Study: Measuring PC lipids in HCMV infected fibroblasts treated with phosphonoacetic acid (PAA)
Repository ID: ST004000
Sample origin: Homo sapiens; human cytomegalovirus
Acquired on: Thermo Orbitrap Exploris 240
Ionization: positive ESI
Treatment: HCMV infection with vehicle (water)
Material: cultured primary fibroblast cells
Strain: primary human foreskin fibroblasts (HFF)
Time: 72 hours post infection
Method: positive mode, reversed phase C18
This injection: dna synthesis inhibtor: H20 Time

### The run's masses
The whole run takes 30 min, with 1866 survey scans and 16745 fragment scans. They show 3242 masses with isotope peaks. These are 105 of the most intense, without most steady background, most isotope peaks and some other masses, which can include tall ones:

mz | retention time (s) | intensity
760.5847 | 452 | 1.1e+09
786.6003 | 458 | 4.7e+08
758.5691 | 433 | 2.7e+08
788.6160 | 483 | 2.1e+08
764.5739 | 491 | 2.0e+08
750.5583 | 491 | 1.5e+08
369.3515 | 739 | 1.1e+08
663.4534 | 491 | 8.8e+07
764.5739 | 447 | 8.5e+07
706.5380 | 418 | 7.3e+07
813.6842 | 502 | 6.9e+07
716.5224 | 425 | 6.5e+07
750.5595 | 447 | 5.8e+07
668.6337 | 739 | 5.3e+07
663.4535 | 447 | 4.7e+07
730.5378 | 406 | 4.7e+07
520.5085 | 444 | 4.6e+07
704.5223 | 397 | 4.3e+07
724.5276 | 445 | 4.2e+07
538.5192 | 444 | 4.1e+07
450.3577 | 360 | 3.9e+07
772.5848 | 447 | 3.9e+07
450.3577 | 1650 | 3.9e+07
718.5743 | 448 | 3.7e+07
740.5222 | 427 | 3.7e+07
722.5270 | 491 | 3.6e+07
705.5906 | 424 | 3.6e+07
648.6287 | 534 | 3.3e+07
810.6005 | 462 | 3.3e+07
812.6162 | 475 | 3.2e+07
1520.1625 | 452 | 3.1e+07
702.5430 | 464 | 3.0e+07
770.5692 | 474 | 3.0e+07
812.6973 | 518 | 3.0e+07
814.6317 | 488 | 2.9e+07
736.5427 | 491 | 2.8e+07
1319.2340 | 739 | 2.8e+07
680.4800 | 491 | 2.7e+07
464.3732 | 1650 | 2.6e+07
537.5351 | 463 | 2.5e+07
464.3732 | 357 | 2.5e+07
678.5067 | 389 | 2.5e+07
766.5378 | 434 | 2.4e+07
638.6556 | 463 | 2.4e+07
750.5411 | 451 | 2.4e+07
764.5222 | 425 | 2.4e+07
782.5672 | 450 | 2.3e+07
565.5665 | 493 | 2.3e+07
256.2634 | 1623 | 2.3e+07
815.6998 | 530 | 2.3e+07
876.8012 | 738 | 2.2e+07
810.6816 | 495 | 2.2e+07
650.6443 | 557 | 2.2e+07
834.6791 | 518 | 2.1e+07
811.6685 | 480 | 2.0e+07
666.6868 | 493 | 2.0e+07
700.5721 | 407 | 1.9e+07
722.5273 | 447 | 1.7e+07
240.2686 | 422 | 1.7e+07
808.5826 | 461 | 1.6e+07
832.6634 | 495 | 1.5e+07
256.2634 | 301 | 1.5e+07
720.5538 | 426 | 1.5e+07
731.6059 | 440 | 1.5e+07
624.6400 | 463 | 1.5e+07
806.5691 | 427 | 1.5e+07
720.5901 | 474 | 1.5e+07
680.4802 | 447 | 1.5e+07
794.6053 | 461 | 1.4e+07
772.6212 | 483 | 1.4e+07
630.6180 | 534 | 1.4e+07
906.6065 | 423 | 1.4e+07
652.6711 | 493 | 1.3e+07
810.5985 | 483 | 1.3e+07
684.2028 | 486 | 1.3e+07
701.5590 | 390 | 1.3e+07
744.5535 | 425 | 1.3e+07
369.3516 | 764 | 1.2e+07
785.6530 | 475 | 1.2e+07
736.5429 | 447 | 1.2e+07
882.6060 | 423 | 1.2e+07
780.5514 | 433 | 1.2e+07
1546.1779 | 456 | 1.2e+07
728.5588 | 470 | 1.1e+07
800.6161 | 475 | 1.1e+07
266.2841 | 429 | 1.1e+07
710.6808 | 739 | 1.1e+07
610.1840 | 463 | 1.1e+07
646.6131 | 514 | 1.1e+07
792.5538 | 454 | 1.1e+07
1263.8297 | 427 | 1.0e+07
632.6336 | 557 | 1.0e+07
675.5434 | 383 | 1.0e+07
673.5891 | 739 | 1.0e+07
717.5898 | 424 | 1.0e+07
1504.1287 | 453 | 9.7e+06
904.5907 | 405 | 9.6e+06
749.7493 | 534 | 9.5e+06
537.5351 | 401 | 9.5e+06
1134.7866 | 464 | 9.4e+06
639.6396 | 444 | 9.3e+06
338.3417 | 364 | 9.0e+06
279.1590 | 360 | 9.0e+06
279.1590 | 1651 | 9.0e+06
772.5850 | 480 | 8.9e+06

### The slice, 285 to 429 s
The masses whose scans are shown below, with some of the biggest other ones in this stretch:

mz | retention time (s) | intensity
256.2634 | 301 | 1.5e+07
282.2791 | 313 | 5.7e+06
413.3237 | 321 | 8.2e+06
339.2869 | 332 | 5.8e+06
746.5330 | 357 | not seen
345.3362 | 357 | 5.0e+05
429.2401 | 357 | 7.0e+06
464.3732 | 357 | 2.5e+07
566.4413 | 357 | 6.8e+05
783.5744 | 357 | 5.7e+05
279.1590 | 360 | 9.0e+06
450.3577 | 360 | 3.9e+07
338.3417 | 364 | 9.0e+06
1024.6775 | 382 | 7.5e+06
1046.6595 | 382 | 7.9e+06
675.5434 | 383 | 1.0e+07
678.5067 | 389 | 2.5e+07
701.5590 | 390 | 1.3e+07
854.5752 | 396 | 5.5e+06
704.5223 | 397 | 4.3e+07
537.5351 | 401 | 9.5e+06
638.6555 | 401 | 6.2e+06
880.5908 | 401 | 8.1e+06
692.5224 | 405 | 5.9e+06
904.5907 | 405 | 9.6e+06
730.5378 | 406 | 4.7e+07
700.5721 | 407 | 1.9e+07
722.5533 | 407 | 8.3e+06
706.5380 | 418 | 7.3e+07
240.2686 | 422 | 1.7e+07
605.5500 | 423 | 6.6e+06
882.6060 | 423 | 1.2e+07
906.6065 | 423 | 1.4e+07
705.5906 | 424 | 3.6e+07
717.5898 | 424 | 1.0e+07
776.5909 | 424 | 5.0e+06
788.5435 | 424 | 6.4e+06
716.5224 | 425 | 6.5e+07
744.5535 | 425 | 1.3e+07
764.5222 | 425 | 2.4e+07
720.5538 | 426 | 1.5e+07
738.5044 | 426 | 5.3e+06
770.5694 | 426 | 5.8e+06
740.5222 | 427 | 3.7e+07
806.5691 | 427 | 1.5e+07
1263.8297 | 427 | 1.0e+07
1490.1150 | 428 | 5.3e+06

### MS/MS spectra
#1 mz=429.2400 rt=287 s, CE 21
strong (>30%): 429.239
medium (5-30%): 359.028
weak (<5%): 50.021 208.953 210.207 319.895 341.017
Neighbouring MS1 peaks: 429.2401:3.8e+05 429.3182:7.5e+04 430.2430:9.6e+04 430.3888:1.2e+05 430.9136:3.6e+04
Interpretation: Likely siloxane background ion. This scan alone may not settle the call.

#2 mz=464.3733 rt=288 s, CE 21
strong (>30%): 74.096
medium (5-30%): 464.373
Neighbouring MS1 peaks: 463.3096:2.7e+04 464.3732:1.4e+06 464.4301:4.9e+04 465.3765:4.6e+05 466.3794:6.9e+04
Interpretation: Best ion formula, uncertain: C28H50NO4+.
Peaks:
  m/z 74.096 C4H12N+
  m/z 464.373 C28H50NO4+ (precursor)

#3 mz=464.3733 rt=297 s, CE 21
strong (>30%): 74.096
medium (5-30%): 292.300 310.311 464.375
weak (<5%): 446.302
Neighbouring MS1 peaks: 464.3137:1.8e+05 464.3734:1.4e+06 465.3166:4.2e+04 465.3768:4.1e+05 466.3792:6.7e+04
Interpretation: Best ion formula, uncertain: C28H50NO4+.
Peaks:
  m/z 74.096 C4H12N+
  m/z 292.300 C20H38N+
  m/z 310.311 C20H40NO+
  m/z 464.375 C28H50NO4+ (precursor)

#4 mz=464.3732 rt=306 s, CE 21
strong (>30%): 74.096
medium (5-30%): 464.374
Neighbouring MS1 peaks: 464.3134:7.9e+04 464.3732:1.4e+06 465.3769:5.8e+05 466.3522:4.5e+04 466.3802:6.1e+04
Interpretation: Best ion formula, uncertain: C28H50NO4+.
Peaks:
  m/z 74.096 C4H12N+
  m/z 464.374 C28H50NO4+ (precursor)

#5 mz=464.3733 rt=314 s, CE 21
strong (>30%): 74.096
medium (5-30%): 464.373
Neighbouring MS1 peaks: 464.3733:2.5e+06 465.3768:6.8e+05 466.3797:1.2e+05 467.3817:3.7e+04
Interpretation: Best ion formula, uncertain: C28H50NO4+.
Peaks:
  m/z 74.096 C4H12N+
  m/z 464.373 C28H50NO4+ (precursor)

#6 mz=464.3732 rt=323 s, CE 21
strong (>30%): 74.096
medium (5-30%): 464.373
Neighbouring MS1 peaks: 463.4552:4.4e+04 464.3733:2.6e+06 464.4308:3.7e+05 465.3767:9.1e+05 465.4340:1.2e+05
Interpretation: Best ion formula, uncertain: C28H50NO4+.
Peaks:
  m/z 74.096 C4H12N+
  m/z 464.373 C28H50NO4+ (precursor)

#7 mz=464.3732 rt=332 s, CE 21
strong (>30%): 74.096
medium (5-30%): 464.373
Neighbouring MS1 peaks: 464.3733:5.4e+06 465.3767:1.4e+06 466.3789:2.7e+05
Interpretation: Best ion formula, uncertain: C28H50NO4+.
Peaks:
  m/z 74.096 C4H12N+
  m/z 464.373 C28H50NO4+ (precursor)

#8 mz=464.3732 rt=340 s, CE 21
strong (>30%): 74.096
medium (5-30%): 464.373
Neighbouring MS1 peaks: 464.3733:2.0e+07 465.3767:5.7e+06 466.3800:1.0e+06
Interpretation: Best ion formula, uncertain: C28H50NO4+.
Peaks:
  m/z 74.096 C4H12N+
  m/z 464.373 C28H50NO4+ (precursor)

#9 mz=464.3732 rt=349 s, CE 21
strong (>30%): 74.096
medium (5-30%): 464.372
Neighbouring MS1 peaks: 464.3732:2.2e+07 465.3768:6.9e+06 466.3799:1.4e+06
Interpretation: Best ion formula, uncertain: C28H50NO4+.
Peaks:
  m/z 74.096 C4H12N+
  m/z 464.372 C28H50NO4+ (precursor)

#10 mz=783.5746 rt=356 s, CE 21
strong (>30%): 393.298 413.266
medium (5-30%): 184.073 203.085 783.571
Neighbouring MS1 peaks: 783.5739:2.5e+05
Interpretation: Ion C46H80NaO8+, likely [M+Na]+ of C46H80O8; structure open.
Peaks:
  m/z 203.085 C16H11+
  m/z 393.298 C22H42NaO4+
  m/z 413.266 C24H38NaO4+
  m/z 783.571 C46H80NaO8+ (precursor)

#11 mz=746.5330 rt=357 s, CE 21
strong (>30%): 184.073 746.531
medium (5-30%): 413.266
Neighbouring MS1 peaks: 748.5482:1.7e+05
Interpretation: Probably PC 32:2;O, C40H76NO9P, as [M+H]+.
Peaks:
  m/z 184.073 C5H15NO4P+
  m/z 413.266 C19H42O7P+
  m/z 746.531 C40H77NO9P+ (precursor)

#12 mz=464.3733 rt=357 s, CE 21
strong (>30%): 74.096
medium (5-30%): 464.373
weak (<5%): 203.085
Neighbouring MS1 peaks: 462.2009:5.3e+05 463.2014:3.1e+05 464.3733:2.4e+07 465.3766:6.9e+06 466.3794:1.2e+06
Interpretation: Best ion formula, uncertain: C28H50NO4+.
Peaks:
  m/z 74.096 C4H12N+
  m/z 464.373 C28H50NO4+ (precursor)

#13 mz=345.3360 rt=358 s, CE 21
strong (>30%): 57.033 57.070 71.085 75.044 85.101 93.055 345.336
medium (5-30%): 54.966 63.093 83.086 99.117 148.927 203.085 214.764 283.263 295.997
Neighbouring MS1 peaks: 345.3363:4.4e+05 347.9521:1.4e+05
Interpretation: Lipid MG O-18:0 (C21H44O3, [M+H]+), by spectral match. The spectrum gives chain length, not branching or attachment site.
Peaks:
  m/z 57.033 C3H5O+
  m/z 57.070 C4H9+
  m/z 71.085 C5H11+
  m/z 75.044 C3H7O2+
  m/z 83.086 C6H11+
  m/z 85.101 C6H13+
  m/z 93.055 C3H9O3+
  m/z 99.117 C7H15+
  m/z 345.336 C21H45O3+ (precursor)

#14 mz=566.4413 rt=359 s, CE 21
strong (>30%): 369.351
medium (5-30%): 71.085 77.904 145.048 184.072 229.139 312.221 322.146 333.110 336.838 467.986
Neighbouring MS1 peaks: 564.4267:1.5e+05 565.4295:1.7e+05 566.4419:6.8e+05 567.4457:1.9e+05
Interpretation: Best ion formula, uncertain: C33H60NO6+.
Peaks:
  m/z 71.085 C5H11+
  m/z 369.351 C27H45+
Ranked candidates for C33H56O6 [M+NH4]+:
  cholesteryl galactoside, CC(C)CCCC(C)C1CCC2C3CC=C4CC(OC5OC(CO)C(O)C(O)C5O)CCC4(C)C3CCC12C (0.20)
  something else (0.80)

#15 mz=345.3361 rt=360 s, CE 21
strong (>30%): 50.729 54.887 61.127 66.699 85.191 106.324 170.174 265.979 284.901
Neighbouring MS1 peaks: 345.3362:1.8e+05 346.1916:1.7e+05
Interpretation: Best ion formula, uncertain: C21H45O3+. Some main peaks are unassigned, so the spectrum may be mixed.

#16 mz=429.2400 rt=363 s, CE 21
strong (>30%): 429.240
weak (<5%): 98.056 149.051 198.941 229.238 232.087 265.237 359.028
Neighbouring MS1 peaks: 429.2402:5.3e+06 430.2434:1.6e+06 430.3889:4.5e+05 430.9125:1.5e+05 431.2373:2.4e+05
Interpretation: Likely siloxane background ion. This scan alone may not settle the call.

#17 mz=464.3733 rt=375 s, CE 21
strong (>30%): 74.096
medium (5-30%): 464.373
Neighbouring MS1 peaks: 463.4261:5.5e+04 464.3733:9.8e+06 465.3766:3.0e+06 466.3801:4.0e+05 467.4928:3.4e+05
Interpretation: Best ion formula, uncertain: C28H50NO4+.
Peaks:
  m/z 74.096 C4H12N+
  m/z 464.373 C28H50NO4+ (precursor)

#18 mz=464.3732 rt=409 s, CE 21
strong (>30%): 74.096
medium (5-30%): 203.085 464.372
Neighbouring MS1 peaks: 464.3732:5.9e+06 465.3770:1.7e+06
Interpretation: Best ion formula, uncertain: C28H50NO4+.
Peaks:
  m/z 74.096 C4H12N+
  m/z 464.372 C28H50NO4+ (precursor)

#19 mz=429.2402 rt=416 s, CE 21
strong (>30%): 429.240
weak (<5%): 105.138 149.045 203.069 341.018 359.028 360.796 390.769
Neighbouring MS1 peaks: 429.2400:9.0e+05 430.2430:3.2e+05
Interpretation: Likely siloxane background ion. This scan alone may not settle the call.

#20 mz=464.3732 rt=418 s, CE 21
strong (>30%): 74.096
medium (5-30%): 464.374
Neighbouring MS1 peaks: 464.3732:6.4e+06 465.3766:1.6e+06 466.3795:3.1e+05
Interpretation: Best ion formula, uncertain: C28H50NO4+.
Peaks:
  m/z 74.096 C4H12N+
  m/z 464.374 C28H50NO4+ (precursor)

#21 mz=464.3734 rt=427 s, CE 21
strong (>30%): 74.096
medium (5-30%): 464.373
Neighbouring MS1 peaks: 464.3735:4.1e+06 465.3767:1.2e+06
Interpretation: Best ion formula, uncertain: C28H50NO4+.
Peaks:
  m/z 74.096 C4H12N+
  m/z 464.373 C28H50NO4+ (precursor)

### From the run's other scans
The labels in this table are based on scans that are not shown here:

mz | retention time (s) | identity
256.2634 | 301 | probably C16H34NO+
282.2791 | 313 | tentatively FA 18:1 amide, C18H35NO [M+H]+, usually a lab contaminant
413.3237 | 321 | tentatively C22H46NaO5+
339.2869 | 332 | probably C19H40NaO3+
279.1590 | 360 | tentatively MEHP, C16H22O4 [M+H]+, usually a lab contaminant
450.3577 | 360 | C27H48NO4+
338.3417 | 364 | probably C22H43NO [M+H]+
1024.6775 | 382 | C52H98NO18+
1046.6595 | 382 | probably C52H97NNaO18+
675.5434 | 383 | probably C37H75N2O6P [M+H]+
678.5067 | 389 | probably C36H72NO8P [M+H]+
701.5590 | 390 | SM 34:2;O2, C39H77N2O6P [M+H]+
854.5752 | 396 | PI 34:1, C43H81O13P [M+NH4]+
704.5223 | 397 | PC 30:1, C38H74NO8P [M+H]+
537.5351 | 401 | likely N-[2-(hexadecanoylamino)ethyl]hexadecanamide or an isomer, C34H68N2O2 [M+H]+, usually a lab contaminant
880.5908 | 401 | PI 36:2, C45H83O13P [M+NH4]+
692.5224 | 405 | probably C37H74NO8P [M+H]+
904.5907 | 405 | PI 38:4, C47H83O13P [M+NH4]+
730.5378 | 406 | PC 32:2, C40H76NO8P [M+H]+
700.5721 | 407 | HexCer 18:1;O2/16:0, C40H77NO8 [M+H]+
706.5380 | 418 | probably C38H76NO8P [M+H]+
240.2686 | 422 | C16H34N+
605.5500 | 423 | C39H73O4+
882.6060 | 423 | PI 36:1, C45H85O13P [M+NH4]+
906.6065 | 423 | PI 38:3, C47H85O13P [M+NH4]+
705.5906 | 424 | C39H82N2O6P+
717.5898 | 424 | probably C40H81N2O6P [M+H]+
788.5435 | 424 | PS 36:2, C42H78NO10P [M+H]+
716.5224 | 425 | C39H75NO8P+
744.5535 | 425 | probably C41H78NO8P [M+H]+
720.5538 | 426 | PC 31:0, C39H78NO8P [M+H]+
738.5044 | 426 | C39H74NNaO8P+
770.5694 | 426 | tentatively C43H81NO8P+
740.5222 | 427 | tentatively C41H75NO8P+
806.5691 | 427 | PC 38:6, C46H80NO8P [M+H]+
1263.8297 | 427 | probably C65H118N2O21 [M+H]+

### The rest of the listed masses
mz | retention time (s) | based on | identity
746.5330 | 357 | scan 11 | likely PC 32:2;O, C40H76NO9P [M+H]+ (not in the survey scan, so doubtful)
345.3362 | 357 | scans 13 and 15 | putatively MG O-18:0, C21H44O3 [M+H]+
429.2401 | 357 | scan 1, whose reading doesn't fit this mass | unassigned
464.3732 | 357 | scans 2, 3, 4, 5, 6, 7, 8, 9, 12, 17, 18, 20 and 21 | tentatively C28H50NO4+
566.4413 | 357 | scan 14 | tentatively C33H60NO6+
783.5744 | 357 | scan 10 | probably C46H80O8 [M+Na]+
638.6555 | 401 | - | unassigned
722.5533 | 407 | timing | probably [M+Na]+ of the molecule that gives 700.5721 (HexCer 18:1;O2/16:0)
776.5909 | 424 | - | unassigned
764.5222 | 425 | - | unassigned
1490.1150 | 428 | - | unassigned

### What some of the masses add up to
- At 407 s, 2 masses probably come from one molecule, HexCer 18:1;O2/16:0 (C40H77NO8): 700.5721 [M+H]+ and 722.5533 [M+Na]+.